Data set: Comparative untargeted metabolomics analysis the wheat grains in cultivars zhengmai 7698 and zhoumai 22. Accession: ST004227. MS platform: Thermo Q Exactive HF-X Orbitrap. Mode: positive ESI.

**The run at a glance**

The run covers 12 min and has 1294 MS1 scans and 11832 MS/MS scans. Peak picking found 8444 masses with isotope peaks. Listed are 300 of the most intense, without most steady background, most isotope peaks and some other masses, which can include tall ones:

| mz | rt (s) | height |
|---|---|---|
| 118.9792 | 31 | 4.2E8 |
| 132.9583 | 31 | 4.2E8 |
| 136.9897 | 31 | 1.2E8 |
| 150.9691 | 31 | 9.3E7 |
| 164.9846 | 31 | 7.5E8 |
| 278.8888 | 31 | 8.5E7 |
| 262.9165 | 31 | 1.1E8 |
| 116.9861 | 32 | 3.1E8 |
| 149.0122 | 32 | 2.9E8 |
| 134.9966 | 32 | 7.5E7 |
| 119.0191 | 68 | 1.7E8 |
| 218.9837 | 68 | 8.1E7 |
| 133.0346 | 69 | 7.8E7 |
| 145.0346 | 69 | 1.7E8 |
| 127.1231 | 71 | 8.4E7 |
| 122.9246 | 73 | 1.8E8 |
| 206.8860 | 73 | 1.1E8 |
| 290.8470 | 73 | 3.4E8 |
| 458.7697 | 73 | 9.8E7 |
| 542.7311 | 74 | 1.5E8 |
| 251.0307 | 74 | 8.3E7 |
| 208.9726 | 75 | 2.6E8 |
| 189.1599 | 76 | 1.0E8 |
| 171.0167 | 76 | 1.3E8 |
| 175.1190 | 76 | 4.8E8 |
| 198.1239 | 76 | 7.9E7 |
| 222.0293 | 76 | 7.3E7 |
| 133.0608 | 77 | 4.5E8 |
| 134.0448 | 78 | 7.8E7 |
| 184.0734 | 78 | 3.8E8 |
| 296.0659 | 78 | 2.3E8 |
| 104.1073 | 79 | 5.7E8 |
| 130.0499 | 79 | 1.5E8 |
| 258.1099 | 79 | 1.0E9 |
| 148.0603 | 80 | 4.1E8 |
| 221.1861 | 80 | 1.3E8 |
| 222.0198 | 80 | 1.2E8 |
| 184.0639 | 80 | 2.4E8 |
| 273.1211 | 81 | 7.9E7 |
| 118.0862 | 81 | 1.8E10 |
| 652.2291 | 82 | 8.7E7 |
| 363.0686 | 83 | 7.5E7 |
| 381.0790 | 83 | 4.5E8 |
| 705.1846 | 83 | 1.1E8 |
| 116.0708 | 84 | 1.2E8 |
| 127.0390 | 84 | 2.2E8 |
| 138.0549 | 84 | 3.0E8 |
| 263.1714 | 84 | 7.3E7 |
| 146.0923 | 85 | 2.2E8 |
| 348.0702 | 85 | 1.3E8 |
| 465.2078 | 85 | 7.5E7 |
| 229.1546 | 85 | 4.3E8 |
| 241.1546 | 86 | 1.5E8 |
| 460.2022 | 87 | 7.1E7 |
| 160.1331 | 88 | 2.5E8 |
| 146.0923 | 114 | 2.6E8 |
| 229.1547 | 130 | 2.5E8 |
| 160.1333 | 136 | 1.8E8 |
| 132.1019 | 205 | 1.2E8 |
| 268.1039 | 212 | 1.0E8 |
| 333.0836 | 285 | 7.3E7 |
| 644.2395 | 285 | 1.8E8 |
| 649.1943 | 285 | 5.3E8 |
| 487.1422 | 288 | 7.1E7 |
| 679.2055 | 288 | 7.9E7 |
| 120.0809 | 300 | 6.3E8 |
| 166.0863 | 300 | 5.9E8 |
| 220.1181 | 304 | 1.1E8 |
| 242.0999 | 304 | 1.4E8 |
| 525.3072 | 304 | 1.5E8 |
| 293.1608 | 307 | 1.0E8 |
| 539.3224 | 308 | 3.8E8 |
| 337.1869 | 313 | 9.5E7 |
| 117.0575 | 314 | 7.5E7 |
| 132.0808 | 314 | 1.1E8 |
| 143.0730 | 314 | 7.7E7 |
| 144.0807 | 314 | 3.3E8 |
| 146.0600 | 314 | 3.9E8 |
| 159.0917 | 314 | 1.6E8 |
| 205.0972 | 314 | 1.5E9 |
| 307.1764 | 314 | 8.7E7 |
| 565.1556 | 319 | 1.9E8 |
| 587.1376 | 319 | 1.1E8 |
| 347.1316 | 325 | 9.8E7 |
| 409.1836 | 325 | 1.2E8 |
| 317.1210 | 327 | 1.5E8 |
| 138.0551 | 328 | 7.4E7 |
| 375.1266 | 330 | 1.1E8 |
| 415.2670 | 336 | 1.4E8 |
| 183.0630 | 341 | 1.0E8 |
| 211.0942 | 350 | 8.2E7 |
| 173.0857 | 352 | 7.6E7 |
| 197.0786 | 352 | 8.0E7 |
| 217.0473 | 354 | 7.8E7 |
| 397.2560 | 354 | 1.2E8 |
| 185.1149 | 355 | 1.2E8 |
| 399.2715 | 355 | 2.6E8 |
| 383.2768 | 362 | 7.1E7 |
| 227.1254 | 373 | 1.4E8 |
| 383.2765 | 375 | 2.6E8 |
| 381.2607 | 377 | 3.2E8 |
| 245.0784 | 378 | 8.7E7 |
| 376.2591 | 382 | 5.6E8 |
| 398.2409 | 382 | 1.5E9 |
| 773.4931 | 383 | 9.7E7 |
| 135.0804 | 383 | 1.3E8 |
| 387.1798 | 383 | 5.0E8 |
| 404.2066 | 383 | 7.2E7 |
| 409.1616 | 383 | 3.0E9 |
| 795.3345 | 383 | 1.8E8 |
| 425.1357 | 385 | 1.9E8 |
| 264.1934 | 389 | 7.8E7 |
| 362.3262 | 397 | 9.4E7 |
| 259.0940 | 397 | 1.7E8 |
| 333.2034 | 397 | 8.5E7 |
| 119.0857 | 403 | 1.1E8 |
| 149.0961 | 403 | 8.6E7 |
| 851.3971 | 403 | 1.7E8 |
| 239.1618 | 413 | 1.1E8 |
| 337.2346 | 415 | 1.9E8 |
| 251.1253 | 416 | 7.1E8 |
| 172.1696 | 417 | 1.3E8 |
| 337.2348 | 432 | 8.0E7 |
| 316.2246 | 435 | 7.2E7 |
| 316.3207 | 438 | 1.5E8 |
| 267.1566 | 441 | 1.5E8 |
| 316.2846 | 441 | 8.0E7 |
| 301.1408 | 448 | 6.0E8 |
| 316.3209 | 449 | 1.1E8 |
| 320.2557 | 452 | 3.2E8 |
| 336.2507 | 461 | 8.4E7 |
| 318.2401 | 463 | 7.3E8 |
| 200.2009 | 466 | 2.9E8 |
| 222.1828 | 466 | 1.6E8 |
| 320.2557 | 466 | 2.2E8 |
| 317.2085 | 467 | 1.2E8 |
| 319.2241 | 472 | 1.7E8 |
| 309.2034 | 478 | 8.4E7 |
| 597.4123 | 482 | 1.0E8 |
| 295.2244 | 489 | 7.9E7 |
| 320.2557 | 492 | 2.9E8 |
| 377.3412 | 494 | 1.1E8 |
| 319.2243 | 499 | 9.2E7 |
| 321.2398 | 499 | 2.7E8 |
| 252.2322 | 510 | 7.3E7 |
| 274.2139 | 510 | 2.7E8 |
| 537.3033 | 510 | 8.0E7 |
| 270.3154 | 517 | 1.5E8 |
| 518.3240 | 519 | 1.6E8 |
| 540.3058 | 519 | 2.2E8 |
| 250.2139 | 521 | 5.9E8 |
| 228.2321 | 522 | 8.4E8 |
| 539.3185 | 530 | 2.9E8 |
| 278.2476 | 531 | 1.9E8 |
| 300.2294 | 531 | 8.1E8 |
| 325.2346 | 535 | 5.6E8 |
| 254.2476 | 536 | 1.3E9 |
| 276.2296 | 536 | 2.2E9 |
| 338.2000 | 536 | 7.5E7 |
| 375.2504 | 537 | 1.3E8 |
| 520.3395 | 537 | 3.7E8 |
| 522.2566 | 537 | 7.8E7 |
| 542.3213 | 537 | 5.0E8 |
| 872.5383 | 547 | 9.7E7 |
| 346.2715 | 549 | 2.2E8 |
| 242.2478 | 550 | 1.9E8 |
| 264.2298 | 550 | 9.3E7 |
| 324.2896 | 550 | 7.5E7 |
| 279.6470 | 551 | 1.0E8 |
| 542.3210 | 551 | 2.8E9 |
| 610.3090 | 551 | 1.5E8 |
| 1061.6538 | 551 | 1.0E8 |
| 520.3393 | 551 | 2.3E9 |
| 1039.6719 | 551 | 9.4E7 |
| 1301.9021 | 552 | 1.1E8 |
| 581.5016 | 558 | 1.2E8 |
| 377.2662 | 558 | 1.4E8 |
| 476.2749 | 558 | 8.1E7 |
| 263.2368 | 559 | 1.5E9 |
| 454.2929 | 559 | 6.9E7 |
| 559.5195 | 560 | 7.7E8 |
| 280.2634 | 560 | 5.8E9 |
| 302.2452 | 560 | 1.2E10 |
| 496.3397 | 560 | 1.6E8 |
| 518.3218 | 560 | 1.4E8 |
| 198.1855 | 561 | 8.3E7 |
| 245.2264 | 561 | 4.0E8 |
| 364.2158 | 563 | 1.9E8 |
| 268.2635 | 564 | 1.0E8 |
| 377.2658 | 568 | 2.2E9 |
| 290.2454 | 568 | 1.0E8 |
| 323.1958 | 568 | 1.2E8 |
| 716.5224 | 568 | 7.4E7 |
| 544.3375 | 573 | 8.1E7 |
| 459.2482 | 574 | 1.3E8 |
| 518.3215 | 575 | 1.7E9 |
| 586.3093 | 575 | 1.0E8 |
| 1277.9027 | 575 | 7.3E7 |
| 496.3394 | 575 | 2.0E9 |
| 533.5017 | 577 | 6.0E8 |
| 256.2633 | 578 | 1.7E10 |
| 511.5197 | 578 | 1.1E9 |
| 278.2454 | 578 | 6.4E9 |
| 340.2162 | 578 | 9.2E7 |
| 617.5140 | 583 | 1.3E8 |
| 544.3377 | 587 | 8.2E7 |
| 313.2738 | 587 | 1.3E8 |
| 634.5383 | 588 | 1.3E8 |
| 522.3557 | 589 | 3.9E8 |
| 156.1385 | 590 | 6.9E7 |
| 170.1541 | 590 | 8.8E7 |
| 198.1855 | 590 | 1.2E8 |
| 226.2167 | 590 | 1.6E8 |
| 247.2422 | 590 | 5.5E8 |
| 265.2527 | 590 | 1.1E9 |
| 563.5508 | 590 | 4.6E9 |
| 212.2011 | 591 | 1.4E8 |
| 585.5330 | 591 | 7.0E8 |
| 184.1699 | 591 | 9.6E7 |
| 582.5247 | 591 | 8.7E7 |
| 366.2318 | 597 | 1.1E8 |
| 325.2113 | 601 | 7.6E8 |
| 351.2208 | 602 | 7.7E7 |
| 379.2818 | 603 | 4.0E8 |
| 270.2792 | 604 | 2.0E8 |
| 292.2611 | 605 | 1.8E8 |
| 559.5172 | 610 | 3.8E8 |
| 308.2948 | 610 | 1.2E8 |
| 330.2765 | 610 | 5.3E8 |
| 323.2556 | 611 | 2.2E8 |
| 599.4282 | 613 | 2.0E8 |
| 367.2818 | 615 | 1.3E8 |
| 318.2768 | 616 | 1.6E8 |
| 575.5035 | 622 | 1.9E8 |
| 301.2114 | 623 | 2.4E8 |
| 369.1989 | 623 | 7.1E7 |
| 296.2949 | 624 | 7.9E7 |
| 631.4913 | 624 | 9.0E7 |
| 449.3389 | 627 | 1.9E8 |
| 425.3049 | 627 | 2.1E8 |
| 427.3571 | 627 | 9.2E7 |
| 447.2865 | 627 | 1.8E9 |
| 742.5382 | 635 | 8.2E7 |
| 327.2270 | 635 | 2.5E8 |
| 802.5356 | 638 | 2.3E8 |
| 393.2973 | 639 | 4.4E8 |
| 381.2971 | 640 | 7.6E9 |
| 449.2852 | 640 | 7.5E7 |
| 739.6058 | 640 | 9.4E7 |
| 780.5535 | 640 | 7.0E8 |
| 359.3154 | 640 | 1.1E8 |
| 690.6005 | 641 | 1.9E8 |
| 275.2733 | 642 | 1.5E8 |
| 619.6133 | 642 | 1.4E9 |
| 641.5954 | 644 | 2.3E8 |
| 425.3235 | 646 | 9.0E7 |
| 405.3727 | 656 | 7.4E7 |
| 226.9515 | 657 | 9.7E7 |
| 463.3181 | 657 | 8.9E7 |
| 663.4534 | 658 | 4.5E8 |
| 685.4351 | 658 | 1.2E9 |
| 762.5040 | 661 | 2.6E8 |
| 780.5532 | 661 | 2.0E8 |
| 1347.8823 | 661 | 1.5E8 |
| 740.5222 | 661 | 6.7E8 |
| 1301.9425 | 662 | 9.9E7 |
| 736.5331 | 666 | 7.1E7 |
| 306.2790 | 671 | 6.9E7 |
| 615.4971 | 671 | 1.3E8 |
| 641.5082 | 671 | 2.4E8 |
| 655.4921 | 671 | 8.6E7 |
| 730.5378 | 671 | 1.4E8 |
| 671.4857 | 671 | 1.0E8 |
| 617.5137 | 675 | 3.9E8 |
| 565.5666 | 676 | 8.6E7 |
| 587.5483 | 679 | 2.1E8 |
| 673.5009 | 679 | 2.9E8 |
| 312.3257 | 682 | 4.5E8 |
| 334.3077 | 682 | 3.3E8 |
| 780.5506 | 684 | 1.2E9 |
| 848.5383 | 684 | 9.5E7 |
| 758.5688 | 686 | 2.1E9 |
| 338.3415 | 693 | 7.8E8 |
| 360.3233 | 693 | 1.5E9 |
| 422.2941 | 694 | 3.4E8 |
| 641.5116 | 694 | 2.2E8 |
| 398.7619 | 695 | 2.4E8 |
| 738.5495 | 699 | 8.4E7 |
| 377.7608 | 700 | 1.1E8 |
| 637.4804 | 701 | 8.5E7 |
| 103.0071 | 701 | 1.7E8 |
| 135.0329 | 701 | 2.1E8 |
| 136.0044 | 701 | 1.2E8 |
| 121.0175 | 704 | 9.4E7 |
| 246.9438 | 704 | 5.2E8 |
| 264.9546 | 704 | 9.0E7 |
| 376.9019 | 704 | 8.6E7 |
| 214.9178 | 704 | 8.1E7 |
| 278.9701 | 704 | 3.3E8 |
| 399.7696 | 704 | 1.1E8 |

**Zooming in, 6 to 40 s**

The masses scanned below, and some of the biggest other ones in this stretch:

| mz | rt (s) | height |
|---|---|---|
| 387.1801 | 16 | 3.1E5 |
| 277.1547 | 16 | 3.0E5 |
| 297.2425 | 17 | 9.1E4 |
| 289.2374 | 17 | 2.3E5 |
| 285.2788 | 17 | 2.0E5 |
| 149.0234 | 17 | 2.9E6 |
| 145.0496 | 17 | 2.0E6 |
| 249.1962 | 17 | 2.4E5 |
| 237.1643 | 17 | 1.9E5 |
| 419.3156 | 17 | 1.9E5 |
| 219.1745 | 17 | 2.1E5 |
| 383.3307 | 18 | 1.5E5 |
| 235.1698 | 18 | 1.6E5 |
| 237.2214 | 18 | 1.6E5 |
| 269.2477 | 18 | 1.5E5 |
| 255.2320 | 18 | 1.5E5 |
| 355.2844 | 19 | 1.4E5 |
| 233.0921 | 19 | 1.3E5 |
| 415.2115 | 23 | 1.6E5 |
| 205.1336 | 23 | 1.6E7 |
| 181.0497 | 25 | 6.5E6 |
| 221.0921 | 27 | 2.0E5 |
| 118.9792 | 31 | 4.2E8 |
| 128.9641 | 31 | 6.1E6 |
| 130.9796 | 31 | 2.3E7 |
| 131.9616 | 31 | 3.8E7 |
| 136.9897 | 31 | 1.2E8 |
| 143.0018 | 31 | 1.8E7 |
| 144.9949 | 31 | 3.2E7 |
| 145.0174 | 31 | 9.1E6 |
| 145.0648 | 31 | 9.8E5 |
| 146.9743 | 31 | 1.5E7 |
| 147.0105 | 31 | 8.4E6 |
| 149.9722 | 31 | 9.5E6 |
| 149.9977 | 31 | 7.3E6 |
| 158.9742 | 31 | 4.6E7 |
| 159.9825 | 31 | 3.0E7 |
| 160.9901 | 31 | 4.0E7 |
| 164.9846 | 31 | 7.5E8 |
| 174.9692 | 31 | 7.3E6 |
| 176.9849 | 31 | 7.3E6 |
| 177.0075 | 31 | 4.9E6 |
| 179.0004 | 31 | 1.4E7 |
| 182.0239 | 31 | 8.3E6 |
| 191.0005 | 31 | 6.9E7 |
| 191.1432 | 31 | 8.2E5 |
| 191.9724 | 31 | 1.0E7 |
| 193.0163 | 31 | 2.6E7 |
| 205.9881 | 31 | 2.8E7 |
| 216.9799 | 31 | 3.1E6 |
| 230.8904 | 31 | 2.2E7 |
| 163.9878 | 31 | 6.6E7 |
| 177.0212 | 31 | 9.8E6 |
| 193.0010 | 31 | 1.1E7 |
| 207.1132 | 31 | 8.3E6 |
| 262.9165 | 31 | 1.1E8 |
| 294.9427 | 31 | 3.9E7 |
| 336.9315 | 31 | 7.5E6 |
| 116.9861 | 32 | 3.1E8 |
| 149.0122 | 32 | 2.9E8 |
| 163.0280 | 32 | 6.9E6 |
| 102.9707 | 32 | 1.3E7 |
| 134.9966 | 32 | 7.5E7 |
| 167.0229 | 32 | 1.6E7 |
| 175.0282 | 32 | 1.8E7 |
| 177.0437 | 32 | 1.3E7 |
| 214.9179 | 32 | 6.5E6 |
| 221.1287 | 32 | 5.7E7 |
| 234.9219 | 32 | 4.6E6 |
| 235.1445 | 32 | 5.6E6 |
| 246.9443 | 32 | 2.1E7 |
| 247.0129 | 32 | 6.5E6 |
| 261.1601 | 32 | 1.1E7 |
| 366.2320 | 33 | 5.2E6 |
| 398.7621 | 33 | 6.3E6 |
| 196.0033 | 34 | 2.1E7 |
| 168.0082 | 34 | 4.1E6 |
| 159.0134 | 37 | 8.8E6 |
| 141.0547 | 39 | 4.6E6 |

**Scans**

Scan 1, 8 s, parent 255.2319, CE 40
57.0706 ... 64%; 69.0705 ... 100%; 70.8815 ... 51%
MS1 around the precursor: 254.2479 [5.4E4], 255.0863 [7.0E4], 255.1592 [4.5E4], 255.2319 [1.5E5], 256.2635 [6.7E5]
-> The ion is C16H31O2+. Estimated probability 0.91.
Ranked candidates for C16H30O2 [M+H]+:
12E-Tetradecenyl acetate, CC=CCCCCCCCCCCCOC(C)=O: 0.08
10Z-Tetradecenyl acetate, CCCC=CCCCCCCCCCOC(C)=O: 0.03
none of these: 0.89
Peak formulas, by exact mass:
57.0706 = C4H9+
69.0705 = C5H9+

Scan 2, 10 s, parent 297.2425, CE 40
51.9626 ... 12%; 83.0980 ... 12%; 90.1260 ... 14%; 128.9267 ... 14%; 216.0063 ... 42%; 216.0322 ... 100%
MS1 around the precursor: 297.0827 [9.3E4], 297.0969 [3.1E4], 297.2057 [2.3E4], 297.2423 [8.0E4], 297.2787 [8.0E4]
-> Ion formula probably C18H33O3+. A better scan would help confirm this. Much of the strong signal is not assigned to this ion. The spectrum may be mixed.

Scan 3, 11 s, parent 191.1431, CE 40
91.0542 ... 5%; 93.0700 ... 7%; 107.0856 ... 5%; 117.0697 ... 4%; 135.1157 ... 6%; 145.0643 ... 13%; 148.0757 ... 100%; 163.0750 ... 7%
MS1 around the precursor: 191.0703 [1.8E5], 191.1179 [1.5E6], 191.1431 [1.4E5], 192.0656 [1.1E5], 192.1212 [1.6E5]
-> Ion formula probably C13H19O+. This ion alone may not settle the call. The spectrum may be mixed.

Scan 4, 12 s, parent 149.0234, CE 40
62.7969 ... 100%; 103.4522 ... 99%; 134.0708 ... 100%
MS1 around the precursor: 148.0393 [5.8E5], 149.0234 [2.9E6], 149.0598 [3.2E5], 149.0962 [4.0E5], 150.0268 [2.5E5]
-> The ion is C8H5O3+. May be an in-source fragment. Much of the strong signal is not assigned to this ion.

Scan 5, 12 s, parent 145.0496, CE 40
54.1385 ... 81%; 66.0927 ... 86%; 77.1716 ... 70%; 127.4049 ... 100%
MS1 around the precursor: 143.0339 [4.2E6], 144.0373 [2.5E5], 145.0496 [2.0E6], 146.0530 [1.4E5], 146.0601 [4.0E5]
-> The ion is C6H9O4+. A better scan would help confirm this. Much of the strong signal is not assigned to this ion.

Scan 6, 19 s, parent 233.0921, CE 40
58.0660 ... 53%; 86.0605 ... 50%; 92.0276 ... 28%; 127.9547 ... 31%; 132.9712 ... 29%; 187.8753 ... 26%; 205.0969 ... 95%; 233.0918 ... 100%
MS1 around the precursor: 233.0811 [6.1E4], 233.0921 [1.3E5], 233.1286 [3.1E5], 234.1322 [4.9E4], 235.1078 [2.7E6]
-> The ion is C12H13N2O3+. Estimated probability 0.99.
Ranked candidates for C12H12N2O3 [M+H]+:
O=C1c2ccccc2N=C(O)C2CC(O)CN12: 0.12
O=C1C2COCCN2C(=O)N1c1ccccc1: 0.08
none of these: 0.80
Peak formulas, by exact mass:
58.0660 = C3H8N+
86.0605 = C4H8NO+
205.0969 = C11H13N2O2+ (loss of CO)
233.0918 = C12H13N2O3+ (precursor)

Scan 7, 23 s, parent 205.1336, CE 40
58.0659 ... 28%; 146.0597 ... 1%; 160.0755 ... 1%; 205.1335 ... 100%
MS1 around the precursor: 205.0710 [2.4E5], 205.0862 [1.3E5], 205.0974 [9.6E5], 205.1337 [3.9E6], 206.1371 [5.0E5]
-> C12H17N2O+; most likely C12H16N2O as [M+H]+. No structure assigned. Estimated probability 0.91.
Ranked candidates for C12H16N2O [M+H]+:
N-Methylcytisine, CN1CC2CC(C1)c1cccc(=O)n1C2: 0.48
none of these: 0.52
Peak formulas, by exact mass:
58.0659 = C3H8N+
146.0597 = C9H8NO+ (loss of C3H9N)
160.0755 = C10H10NO+ (loss of C2H7N)
205.1335 = C12H17N2O+ (precursor)

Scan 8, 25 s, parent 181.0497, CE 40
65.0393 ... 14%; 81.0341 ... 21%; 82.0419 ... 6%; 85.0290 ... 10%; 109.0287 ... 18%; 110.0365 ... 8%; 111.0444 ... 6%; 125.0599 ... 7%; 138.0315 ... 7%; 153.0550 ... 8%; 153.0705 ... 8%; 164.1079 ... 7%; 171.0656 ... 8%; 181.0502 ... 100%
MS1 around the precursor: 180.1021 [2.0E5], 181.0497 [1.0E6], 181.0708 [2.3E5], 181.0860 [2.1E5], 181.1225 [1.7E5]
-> The ion is C9H9O4+. Estimated probability 1.00.
Peak formulas, by exact mass:
65.0393 = C5H5+
81.0341 = C5H5O+
85.0290 = C4H5O2+ (loss of C5H4O2)
109.0287 = C6H5O2+ (loss of C3H4O2)
110.0365 = C6H6O2+•
111.0444 = C6H7O2+ (loss of C3H2O2)
125.0599 = C7H9O2+ (loss of C2O2)
138.0315 = C7H6O3+•
153.0550 = C8H9O3+ (loss of CO)
181.0502 = C9H9O4+ (precursor)

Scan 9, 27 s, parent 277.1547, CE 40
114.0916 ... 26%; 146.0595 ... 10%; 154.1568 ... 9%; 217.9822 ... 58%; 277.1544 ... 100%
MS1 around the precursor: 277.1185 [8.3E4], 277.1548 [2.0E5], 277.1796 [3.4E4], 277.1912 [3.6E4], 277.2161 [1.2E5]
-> Ion formula probably C15H21N2O3+. A better scan would help confirm this. The spectrum may be mixed.

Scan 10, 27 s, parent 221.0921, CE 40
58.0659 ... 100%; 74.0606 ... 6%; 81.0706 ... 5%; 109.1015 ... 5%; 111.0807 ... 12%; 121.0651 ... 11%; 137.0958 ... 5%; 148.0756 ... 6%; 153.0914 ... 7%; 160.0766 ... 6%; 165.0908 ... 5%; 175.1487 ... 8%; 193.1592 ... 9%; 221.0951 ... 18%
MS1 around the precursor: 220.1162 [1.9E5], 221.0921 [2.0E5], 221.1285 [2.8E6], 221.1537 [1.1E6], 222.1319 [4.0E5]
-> C11H13N2O3+; most likely C11H12N2O3 as [M+H]+. No structure assigned. Estimated probability 0.77. The spectrum may be mixed.
Peak formulas, by exact mass:
58.0659 = C3H8N+
74.0606 = C3H8NO+
81.0706 = C6H9+
109.1015 = C8H13+
111.0807 = C7H11O+
121.0651 = C8H9O+
137.0958 = C9H13O+ (loss of C2N2O2)
148.0756 = C9H10NO+ (loss of C2H3NO2)
153.0914 = C9H13O2+ (loss of C2N2O)
160.0766 = C10H10NO+ (loss of CH3NO2)
165.0908 = C10H13O2+ (loss of CN2O)
221.0951 = C11H13N2O3+ (precursor)

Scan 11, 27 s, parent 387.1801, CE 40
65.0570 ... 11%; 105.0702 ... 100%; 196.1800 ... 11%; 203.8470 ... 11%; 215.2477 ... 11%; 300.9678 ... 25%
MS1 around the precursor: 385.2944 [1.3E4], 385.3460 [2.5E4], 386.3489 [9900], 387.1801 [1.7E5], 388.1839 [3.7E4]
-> C22H27O6+; most likely C22H26O6 as [M+H]+. No structure assigned. A better scan would help confirm this. Estimated probability 0.76.
Ranked candidates for C22H26O6 [M+H]+:
Cc1ccc(C2OC3COC(c4ccc(C)cc4)OC3C(C(O)CO)O2)cc1: 0.40
none of these: 0.60
Peak formulas, by exact mass:
105.0702 = C8H9+

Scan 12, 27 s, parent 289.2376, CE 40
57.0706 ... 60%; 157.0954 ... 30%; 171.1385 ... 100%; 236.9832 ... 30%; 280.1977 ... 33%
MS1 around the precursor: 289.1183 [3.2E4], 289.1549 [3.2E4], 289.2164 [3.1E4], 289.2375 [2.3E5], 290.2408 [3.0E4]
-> The ion is C16H33O4+. Estimated probability 0.94.
Ranked candidates for C16H32O4 [M+H]+:
2-(2-butoxyethoxy)ethyl octanoate, CCCCCCCC(=O)OCCOCCOCCCC: 0.28
2-(2-butoxyethoxy)ethyl 2-ethyl-4-methylpentanoate, CCCCOCCOCCOC(=O)C(CC)CC(C)C: 0.04
none of these: 0.68
Peak formulas, by exact mass:
57.0706 = C4H9+
171.1385 = C10H19O2+

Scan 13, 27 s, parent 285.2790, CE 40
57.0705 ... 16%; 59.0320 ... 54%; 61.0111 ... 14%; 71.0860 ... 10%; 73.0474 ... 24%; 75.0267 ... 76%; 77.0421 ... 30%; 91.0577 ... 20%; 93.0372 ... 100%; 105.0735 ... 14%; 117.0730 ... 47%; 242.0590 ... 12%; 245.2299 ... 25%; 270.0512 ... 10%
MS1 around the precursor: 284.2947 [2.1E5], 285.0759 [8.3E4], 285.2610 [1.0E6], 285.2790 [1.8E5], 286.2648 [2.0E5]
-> Ion formula probably C18H37O2+. This spectrum alone may not be enough to confirm it. Much of the strong signal is not assigned to this ion. The spectrum may be mixed.

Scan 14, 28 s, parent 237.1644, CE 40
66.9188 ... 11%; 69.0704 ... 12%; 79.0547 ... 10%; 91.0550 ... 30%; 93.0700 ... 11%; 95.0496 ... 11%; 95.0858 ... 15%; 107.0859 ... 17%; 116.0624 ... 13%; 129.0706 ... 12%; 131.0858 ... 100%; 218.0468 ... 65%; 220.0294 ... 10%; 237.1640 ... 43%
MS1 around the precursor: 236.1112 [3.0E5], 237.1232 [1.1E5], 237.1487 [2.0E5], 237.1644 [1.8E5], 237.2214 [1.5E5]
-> Low-mass fragments fit 131.0858 C10H11+, 129.0706 C10H9+, 107.0859 C8H11+, 93.0700 C7H9+, 91.0550 C7H7+, 79.0547 C6H7+. Commonly read as 91.0550 (benzyl or tropylium), though other structures fit. The spectrum may be mixed.

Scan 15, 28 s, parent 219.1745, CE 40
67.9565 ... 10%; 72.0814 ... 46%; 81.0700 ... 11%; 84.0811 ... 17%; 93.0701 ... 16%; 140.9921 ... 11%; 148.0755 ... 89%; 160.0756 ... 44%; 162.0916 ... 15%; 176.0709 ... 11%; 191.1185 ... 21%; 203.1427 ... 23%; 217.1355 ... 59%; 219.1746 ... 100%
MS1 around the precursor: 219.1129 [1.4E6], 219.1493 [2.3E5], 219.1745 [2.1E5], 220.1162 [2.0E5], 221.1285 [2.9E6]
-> Low-mass fragments fit 93.0701 C7H9+, 81.0700 C6H9+. The spectrum may be mixed.

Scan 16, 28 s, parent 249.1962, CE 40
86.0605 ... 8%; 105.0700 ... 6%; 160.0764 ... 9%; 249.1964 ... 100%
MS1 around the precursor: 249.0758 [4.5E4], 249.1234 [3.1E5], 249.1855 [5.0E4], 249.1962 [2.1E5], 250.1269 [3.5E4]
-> Ion formula probably C15H25N2O+. A better scan would help confirm this. Estimated probability 0.75. The spectrum may be mixed.
Peak formulas, by exact mass:
86.0605 = C4H8NO+
105.0700 = C8H9+
249.1964 = C15H25N2O+ (precursor)

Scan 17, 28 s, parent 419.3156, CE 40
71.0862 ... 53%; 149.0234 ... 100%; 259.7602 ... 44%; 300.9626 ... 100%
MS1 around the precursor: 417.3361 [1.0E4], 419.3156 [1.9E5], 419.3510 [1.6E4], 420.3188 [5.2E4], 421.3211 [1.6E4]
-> The ion is C26H43O4+. Estimated probability 0.93. Class: Benzene and substituted derivatives.
Peak formulas, by exact mass:
71.0862 = C5H11+
149.0234 = C8H5O3+

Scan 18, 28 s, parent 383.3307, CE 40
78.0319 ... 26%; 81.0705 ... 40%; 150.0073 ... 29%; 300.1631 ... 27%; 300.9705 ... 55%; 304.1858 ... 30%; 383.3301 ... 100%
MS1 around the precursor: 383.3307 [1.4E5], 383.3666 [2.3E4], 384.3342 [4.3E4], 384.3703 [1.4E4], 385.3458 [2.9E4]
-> Ion formula probably C27H43O+. A better scan would help confirm this. Much of the strong signal is not assigned to this ion.

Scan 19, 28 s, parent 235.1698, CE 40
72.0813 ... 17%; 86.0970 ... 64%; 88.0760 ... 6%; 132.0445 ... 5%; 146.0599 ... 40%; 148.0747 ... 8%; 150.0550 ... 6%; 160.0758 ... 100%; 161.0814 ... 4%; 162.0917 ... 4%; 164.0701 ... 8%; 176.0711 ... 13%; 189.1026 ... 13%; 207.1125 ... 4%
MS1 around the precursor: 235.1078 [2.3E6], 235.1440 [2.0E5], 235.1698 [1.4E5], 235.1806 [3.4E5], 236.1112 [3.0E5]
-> Low-mass fragments fit 86.0970 C5H12N+, 72.0813 C4H10N+. Commonly read as 86.0970 (leucine or isoleucine immonium), though other structures fit. The spectrum may be mixed.

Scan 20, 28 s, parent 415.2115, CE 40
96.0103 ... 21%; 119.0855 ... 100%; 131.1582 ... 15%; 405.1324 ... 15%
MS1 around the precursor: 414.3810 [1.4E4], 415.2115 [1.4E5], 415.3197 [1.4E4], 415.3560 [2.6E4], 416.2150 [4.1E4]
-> Ion formula probably C24H31O6+. Estimated probability 0.76.
Peak formulas, by exact mass:
119.0855 = C9H11+

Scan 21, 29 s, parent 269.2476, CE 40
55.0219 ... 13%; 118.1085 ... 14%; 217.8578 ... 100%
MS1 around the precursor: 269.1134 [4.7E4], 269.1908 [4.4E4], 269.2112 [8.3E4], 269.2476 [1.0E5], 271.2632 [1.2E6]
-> Ion formula probably C17H33O2+. Much of the strong signal is not assigned to this ion. The spectrum may be mixed.

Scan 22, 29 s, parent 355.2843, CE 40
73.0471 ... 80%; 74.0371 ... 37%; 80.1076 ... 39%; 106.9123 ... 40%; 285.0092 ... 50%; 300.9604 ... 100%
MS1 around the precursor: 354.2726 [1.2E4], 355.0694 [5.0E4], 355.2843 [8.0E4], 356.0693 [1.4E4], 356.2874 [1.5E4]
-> Ion formula probably C21H39O4+. A better scan would help confirm this. Much of the strong signal is not assigned to this ion.

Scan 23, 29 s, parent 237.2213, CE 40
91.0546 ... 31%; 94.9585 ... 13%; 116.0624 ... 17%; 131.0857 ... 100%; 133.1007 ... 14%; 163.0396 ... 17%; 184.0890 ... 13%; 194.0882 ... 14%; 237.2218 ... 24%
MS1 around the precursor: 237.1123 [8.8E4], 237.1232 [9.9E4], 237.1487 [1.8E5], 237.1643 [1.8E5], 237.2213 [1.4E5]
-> Ion formula probably C16H29O+. A better scan would help confirm this. The spectrum may be mixed.

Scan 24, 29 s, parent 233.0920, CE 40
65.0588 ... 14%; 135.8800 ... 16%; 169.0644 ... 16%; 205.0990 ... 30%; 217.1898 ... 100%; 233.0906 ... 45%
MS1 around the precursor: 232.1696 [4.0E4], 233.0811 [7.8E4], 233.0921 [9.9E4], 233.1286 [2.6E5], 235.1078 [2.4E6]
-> The ion is C12H13N2O3+. A better scan would help confirm this. The spectrum may be mixed.

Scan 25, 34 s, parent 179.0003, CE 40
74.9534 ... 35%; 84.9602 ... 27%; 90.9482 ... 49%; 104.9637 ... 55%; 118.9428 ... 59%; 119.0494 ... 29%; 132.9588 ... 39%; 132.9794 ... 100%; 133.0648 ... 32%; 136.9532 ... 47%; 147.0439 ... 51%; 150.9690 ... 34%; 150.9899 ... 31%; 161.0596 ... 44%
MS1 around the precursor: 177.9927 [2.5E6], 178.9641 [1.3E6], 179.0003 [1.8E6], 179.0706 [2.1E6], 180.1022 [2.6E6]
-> Likely inorganic or metal-containing ion. Estimated probability 0.80. The spectrum may be mixed.

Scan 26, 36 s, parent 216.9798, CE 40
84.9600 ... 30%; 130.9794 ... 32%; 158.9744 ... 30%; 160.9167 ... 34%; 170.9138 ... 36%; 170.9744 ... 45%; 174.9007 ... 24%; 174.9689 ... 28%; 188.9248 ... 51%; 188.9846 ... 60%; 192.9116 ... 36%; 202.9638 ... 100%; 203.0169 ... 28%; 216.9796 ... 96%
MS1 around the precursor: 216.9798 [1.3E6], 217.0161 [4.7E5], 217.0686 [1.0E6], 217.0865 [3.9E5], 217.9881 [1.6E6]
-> Likely inorganic or metal-containing ion. Estimated probability 0.80. The spectrum may be mixed.

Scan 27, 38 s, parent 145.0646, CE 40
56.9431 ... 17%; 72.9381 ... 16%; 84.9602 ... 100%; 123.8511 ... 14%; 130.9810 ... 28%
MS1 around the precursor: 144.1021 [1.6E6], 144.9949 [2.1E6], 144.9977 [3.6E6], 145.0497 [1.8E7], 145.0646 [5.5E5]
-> Ion formula probably C10H9O+. This ion alone may not settle the call. Much of the strong signal is not assigned to this ion. The spectrum may be mixed.

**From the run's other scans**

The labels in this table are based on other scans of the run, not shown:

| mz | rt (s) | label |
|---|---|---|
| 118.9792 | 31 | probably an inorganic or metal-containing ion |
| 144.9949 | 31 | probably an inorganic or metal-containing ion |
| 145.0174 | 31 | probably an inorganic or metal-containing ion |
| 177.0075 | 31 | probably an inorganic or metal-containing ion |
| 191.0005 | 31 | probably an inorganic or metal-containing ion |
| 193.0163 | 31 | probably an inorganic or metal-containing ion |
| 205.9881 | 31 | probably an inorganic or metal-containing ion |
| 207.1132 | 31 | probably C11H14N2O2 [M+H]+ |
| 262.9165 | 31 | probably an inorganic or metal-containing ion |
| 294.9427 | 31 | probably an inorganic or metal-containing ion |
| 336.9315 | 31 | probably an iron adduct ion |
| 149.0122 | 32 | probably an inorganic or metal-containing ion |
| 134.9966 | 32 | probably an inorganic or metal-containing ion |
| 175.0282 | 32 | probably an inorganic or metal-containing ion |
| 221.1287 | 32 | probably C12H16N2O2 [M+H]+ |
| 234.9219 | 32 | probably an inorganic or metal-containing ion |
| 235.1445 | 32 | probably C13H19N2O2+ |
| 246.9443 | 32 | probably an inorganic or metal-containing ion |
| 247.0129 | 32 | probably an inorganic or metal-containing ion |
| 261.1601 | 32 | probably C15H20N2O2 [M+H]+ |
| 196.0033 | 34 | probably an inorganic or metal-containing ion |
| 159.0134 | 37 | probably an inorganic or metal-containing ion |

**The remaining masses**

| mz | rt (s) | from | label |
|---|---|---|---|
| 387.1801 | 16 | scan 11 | probably C22H26O6 [M+H]+ |
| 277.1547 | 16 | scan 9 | tentatively C15H21N2O3+ (the spectrum may be mixed) |
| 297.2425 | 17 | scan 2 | tentatively C18H33O3+ (the spectrum may be mixed) |
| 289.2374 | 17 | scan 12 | C16H33O4+ |
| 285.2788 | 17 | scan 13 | tentatively C18H37O2+ (the spectrum may be mixed) |
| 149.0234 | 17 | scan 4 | probably C8H5O3+ (the spectrum may be mixed) |
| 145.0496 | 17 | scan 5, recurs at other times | probably C6H9O4+ (the spectrum may be mixed) (perhaps background, or a peak's tail) |
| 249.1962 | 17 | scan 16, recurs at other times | tentatively C15H25N2O+ (the spectrum may be mixed) (perhaps background, or a peak's tail) |
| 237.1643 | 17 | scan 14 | unknown |
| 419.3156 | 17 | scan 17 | C26H43O4+ |
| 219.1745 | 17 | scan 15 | unknown |
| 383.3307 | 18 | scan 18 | tentatively C27H43O+ (the spectrum may be mixed) |
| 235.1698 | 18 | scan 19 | unknown |
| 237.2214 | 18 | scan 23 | tentatively C16H29O+ (the spectrum may be mixed) |
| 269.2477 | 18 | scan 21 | tentatively C17H33O2+ (the spectrum may be mixed) |
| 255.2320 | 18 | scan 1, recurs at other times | C16H31O2+ (perhaps background, or a peak's tail) |
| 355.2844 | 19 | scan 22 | tentatively C21H39O4+ (the spectrum may be mixed) |
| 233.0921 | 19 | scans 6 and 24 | C12H13N2O3+ |
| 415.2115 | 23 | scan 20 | tentatively C24H31O6+ |
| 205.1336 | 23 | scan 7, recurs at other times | probably C12H16N2O [M+H]+ (perhaps background, or a peak's tail) |
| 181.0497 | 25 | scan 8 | C9H9O4+ |
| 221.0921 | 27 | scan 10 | probably C11H12N2O3 [M+H]+ (the spectrum may be mixed) |
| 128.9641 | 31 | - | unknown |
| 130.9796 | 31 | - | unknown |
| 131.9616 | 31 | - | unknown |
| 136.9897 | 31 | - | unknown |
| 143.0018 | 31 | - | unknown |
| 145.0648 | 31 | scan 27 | tentatively C10H9O+ (the spectrum may be mixed) |
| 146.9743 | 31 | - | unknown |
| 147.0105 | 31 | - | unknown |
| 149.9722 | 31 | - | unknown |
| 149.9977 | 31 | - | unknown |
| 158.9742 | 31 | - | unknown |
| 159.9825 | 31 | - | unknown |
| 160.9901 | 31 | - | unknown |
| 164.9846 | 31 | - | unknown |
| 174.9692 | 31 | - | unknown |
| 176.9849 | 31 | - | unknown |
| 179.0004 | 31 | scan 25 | probably an inorganic or metal-containing ion |
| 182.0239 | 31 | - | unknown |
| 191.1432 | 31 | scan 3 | tentatively C13H19O+ (the spectrum may be mixed) |
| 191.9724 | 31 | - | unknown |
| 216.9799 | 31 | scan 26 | probably an inorganic or metal-containing ion |
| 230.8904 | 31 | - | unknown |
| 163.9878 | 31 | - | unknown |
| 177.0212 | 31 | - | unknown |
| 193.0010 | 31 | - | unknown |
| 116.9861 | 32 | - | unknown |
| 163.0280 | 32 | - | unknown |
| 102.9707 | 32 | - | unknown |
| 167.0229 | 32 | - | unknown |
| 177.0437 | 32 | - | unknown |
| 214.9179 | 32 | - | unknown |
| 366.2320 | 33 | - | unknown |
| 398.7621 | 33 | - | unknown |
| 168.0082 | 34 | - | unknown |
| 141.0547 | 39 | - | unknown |